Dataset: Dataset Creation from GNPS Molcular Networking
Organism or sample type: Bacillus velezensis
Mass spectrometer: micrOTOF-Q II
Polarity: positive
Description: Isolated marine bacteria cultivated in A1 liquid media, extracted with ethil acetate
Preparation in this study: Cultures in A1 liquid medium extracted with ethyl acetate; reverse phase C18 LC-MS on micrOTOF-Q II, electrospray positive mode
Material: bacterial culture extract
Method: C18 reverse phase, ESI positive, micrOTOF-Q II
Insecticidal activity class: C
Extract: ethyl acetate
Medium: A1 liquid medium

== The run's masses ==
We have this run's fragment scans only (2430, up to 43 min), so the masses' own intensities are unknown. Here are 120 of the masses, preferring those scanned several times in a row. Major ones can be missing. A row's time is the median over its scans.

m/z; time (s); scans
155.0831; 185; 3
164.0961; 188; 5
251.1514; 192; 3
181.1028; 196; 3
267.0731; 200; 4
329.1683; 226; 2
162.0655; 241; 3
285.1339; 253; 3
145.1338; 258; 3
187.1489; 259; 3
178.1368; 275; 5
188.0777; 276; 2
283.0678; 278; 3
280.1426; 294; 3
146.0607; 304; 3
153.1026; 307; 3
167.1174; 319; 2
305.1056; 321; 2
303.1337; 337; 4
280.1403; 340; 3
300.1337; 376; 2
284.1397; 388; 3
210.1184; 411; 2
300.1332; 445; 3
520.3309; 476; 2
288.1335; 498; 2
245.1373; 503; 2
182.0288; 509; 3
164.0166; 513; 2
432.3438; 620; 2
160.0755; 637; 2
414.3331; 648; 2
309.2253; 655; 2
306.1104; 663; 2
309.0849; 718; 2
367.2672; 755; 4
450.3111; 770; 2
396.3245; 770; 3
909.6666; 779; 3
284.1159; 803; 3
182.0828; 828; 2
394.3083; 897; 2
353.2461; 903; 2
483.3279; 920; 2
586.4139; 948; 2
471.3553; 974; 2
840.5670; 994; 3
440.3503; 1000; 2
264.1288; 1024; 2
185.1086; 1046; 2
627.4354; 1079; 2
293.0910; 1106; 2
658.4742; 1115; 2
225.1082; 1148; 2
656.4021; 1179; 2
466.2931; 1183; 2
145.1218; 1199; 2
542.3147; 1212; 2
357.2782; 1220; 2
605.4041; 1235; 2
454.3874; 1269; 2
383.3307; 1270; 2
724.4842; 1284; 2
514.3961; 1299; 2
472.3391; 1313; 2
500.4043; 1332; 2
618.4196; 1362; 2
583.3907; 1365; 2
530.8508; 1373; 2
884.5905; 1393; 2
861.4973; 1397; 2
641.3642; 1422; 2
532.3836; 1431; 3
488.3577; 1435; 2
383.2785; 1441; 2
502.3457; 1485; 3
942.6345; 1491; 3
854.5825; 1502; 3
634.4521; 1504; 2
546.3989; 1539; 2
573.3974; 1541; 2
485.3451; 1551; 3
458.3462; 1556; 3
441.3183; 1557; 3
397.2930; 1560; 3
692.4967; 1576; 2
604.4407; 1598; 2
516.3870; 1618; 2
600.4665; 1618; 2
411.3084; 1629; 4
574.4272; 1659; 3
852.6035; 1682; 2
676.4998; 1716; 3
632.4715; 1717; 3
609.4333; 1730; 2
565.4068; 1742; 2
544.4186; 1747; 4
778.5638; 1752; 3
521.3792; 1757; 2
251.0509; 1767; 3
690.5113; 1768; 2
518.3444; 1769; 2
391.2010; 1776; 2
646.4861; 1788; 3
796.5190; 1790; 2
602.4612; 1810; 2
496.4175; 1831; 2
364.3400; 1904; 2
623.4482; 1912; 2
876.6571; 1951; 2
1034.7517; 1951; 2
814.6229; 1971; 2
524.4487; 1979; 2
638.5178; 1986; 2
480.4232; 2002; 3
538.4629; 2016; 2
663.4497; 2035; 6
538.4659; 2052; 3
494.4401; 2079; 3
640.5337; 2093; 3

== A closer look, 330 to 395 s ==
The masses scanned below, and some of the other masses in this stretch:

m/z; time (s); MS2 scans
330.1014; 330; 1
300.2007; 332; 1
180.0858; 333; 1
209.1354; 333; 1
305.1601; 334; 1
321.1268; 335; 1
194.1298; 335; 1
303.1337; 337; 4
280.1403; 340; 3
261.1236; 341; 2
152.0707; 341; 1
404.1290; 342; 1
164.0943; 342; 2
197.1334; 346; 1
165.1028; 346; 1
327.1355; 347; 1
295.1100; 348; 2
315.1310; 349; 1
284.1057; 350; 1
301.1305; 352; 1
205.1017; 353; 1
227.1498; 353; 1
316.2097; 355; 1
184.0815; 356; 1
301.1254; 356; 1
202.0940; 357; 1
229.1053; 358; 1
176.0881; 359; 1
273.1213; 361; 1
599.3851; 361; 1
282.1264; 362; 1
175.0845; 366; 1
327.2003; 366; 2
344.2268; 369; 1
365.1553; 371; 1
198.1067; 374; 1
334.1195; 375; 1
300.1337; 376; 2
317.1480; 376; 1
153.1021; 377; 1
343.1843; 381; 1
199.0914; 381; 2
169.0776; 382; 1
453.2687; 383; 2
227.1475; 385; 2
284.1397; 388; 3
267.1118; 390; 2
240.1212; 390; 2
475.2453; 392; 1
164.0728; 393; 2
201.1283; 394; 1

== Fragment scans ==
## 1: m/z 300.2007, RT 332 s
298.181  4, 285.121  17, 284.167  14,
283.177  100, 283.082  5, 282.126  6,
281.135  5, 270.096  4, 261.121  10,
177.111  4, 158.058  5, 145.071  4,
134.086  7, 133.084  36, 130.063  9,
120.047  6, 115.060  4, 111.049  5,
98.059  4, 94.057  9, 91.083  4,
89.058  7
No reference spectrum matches. Formula: undetermined. Low-mass fragments fit 89.058 C4H9O2+.

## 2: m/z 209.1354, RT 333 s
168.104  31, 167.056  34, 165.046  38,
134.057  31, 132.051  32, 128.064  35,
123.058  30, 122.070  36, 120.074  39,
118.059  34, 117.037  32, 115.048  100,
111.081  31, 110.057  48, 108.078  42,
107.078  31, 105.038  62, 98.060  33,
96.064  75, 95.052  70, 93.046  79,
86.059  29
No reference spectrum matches. Formula: undetermined. Low-mass fragments fit 86.059 C4H8NO+.

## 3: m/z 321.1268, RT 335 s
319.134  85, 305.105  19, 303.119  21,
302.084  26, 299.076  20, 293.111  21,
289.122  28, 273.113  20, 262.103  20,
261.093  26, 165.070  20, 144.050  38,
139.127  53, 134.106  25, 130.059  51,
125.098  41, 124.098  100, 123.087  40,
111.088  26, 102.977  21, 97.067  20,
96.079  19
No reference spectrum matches. Formula: undetermined.

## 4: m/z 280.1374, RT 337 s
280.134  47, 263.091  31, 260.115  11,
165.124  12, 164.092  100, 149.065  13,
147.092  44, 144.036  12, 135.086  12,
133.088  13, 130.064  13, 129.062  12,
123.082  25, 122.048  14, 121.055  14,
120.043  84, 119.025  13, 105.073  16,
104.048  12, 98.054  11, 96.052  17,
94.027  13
Likely formula C12H17N5O3 ([M+H]+, ion C12H18N5O3+). Class: Purine nucleosides. This scan alone may not settle the call.
Peaks:
104.048: C7H6N+
120.043: C7H6NO+
123.082: C8H11O+
130.064: C9H8N+
147.092: C9H11N2+
164.092: C7H10N5+
Candidates for C12H17N5O3 [M+H]+, with the chance of each:
0.32 CN(C)c1ncnc2c1ncn2C1CC(O)C(CO)O1
0.68 other

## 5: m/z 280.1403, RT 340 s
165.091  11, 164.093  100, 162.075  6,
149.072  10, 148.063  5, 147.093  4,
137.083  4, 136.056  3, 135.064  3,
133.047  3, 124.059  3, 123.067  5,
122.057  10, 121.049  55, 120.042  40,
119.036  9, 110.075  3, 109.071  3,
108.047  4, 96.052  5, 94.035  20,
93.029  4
Likely formula C12H17N5O3 ([M+H]+, ion C12H18N5O3+).
Peaks:
119.036: C5H3N4+
121.049: C5H5N4+
123.067: C5H7N4+
149.072: C8H9N2O+
164.093: C7H10N5+
Candidates for C12H17N5O3 [M+H]+, with the chance of each:
0.39 CN(C)c1ncnc2c1ncn2C1CC(O)C(CO)O1
0.61 other

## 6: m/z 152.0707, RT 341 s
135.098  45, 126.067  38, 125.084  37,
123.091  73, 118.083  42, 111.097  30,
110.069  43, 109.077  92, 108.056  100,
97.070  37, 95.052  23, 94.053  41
The ion is C8H10NO2+. Some main peaks are unassigned, so the spectrum may be mixed.

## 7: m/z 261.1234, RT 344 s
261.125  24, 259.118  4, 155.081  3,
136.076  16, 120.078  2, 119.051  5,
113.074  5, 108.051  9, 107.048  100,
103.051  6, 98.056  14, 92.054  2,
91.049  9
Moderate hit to cyclo(tyrosyl-prolyl), O=C1C(Cc2ccc(O)cc2)N=C(O)C2CCCN12; C14H16N2O3 as [M+H]+. The formula is firmer than the structure.
Peaks:
91.049: C2H7N2O2+
107.048: C7H7O+
136.076: C8H10NO+
155.081: C7H11N2O2+

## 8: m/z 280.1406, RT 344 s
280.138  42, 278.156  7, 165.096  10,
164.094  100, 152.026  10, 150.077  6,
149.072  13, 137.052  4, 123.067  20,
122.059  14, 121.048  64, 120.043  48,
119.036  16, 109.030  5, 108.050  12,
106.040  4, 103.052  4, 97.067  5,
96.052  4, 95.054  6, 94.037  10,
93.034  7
Likely formula C12H17N5O3 ([M+H]+, ion C12H18N5O3+).
Peaks:
93.034: C6H5O+
103.052: C8H7+
106.040: C5H4N3+
119.036: C5H3N4+
120.043: C7H6NO+
122.059: C7H8NO+
280.138: C12H18N5O3+ (precursor)
Candidates for C12H17N5O3 [M+H]+, with the chance of each:
0.39 CN(C)c1ncnc2c1ncn2C1CC(O)C(CO)O1
0.61 other

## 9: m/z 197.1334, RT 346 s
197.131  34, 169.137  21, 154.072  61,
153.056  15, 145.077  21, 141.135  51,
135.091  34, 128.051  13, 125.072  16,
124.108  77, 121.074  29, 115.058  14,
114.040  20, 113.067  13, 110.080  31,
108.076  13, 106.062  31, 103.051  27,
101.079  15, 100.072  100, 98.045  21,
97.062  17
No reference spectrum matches. Formula: undetermined. Losses from the precursor: CO to 169.137.

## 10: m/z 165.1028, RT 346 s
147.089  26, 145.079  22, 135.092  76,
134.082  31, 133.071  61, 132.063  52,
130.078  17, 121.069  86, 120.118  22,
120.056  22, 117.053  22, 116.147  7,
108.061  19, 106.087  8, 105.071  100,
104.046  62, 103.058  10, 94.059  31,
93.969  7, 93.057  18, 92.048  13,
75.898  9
Likely formula C9H12N2O ([M+H]+, ion C9H13N2O+). Some main peaks are unassigned, so the spectrum may be mixed.

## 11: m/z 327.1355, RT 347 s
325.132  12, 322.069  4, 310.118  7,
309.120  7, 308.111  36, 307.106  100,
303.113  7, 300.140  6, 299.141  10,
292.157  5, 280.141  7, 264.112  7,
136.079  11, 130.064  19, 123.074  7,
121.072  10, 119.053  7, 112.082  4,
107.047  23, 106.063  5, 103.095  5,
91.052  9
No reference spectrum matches. Tentative formulas, best first: C18H19N2O4+ 0.21. Losses from the precursor: CO to 299.141.

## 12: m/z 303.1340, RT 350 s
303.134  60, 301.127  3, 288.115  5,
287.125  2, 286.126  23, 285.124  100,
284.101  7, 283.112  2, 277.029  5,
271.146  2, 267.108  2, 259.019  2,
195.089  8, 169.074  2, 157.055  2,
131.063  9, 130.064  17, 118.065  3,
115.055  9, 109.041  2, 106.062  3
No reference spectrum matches. Tentative formulas, best first: C16H19N2O4+ 0.85; C13H23N2O4S+ 0.09. If right, neutral C16H18N2O4, [M+H]+. Under C16H19N2O4+: peaks explained: 285.124 C16H17N2O3+, 130.064 C9H8N+, 115.055 C9H7+.

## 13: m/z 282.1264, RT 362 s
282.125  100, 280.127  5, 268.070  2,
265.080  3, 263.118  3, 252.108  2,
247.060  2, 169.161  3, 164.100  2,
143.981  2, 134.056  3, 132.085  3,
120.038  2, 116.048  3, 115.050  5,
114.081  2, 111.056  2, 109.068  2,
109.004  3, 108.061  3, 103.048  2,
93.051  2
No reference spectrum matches. Formula: undetermined. Low-mass fragments fit 111.056 C5H7N2O+.

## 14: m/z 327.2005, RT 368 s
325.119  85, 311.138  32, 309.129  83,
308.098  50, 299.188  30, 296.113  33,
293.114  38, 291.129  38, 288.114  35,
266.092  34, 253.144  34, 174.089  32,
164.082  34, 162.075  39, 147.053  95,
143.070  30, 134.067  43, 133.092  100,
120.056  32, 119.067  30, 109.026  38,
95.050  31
The ion is C14H31O8+. This ion alone may not settle the call. Some main peaks are unassigned, so the spectrum may be mixed.

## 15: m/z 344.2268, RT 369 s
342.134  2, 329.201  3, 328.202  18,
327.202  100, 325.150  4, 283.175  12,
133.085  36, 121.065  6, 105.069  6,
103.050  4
C14H30O8, seen as [M+NH4]+; assigned to heptaethylene glycol, OCCOCCOCCOCCOCCOCCOCCO.
Peaks:
105.069: C8H9+
121.065: C8H9O+
133.085: C6H13O3+
283.175: C12H27O7+ loss of C2H7NO
327.202: C14H31O8+ loss of NH3
Candidates for C14H30O8 [M+NH4]+, with the chance of each:
0.94 heptaethylene glycol, OCCOCCOCCOCCOCCOCCOCCO
0.06 other

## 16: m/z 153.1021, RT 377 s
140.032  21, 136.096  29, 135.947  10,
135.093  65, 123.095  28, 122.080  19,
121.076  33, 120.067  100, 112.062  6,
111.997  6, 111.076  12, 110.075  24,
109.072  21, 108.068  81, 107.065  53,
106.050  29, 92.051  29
Likely formula C8H12N2O ([M+H]+, ion C8H13N2O+).

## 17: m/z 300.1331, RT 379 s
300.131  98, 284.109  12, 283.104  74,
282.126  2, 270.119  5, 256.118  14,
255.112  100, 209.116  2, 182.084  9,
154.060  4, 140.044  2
Likely formula C16H17N3O3 ([M+H]+, ion C16H18N3O3+).
Peaks:
255.112: C15H15N2O2+ loss of CH3NO
283.104: C16H15N2O3+ loss of NH3
300.131: C16H18N3O3+ (precursor)

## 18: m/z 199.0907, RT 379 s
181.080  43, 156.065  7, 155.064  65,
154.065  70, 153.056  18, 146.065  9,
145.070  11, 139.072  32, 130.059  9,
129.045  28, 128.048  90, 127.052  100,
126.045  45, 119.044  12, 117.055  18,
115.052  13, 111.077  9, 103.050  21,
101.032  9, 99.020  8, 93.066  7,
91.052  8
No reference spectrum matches. Formula: undetermined. Losses from the precursor: H2O to 181.080.

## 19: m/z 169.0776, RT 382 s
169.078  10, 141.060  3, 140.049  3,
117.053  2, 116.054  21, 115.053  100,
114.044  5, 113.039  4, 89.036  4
Likely formula C11H8N2 ([M+H]+, ion C11H9N2+). Class: Indoles and derivatives.
Peaks:
113.039: C9H5+ loss of C2H4N2
115.053: C9H7+ loss of C2H2N2
Candidates for C11H8N2 [M+H]+, with the chance of each:
0.06 Norharman, c1ccc2c(c1)[nH]c1cnccc12
0.05 Carboline, c1ccc2c(c1)[nH]c1ncccc12
0.89 other

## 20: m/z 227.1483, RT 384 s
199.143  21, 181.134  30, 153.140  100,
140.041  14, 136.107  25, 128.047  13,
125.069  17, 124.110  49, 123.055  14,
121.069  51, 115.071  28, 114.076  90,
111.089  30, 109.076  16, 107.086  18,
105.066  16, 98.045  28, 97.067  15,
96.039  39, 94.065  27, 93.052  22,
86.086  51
The ion at 114.076 would be the monomer if this is a proton-bound dimer. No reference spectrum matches. Formula: undetermined. Low-mass fragments fit 153.140 C9H17N2+, 109.076 C6H9N2+, 107.086 C8H11+, 93.052 C3H9O3+.

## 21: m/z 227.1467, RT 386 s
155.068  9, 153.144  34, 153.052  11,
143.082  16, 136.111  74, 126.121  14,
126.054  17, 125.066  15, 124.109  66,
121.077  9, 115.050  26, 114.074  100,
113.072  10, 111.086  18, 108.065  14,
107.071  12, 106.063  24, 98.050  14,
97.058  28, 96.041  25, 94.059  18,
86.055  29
The ion at 114.074 would be the monomer if this is a proton-bound dimer. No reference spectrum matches. Formula: undetermined. Losses from the precursor: C2H2O3 to 153.144.

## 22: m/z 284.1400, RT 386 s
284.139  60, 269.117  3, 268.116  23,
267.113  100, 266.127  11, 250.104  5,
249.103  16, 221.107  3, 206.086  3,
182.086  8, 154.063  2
Reads as metal adduct ion.

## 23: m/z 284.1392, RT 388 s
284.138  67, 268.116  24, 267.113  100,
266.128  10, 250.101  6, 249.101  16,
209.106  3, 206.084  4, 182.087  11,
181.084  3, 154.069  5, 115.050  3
Likely formula C16H17N3O2 ([M+H]+, ion C16H18N3O2+). Class: Harmala alkaloids.
Peaks:
249.101: C16H13N2O+ loss of H2O + NH3
266.128: C16H16N3O+ loss of H2O
267.113: C16H15N2O2+ loss of NH3
284.138: C16H18N3O2+ (precursor)
Candidates for C16H17N3O2 [M+H]+, with the chance of each:
0.16 NC(=O)C(CCO)Cc1nccc2c1[nH]c1ccccc12 (in silico)
0.84 other

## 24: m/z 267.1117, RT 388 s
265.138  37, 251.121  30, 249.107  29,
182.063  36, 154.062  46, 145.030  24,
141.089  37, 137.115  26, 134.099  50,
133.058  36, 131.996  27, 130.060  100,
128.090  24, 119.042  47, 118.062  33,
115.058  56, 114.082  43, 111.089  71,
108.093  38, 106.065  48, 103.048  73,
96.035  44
Comes out with scan 23, and together they fit one molecule, C16H17N3O2, as [M+H]+ there and [M+H-NH3]+ here. That would make the ion C16H15N2O2+.

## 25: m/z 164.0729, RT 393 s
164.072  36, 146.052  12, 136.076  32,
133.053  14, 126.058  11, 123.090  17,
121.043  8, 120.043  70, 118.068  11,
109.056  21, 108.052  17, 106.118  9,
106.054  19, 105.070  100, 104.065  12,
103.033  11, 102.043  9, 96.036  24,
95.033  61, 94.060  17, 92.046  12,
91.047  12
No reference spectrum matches. Formula: undetermined. Losses from the precursor: CO to 136.076, CH2O2 to 118.068.

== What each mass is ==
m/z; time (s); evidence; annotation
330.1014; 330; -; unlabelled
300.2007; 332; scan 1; unlabelled
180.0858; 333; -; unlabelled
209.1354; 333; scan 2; unlabelled
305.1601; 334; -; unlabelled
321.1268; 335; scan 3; unlabelled
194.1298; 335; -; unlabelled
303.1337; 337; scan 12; unlabelled
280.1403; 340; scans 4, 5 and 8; probably C12H17N5O3 [M+H]+
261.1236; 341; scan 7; tentatively cyclo(tyrosyl-prolyl) or an isomer, C14H16N2O3 [M+H]+
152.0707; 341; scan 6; probably C8H10NO2+ (the spectrum may be mixed)
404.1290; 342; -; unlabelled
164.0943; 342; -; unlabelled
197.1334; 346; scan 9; unlabelled
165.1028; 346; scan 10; probably C9H12N2O [M+H]+ (the spectrum may be mixed)
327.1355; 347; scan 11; unlabelled
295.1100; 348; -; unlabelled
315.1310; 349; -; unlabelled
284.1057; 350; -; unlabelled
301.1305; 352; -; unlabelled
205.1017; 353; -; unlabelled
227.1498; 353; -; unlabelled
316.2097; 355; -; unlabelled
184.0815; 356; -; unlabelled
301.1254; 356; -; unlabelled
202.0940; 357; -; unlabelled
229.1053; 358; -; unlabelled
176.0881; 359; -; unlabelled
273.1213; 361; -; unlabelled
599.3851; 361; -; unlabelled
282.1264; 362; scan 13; unlabelled
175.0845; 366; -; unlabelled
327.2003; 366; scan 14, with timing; probably [M+H]+ of the molecule that gives 344.2268 (heptaethylene glycol), usually a lab contaminant
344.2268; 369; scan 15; heptaethylene glycol, C14H30O8 [M+NH4]+, usually a lab contaminant
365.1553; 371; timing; probably [M+K]+ of the molecule that gives 344.2268 (heptaethylene glycol), usually a lab contaminant
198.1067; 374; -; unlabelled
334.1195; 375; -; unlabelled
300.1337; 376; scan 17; probably C16H17N3O3 [M+H]+
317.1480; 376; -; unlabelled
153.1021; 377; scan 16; probably C8H12N2O [M+H]+
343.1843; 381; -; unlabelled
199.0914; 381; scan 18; unlabelled
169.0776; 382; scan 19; probably C11H8N2 [M+H]+
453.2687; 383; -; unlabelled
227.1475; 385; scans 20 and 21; unlabelled
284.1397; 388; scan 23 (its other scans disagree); probably C16H17N3O2 [M+H]+
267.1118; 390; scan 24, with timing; probably [M+H-NH3]+ of the molecule that gives 284.1397 (C16H17N3O2)
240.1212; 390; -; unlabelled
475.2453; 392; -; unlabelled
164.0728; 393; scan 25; unlabelled
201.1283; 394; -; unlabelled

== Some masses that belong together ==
- At 369 s, 3 masses probably come from one molecule, heptaethylene glycol (C14H30O8), usually a lab contaminant: 344.2268 [M+NH4]+, 327.2003 [M+H]+ and 365.1553 [M+K]+.
- At 388 s, 2 masses probably come from one molecule, C16H17N3O2: 284.1397 [M+H]+ and 267.1118 [M+H-NH3]+.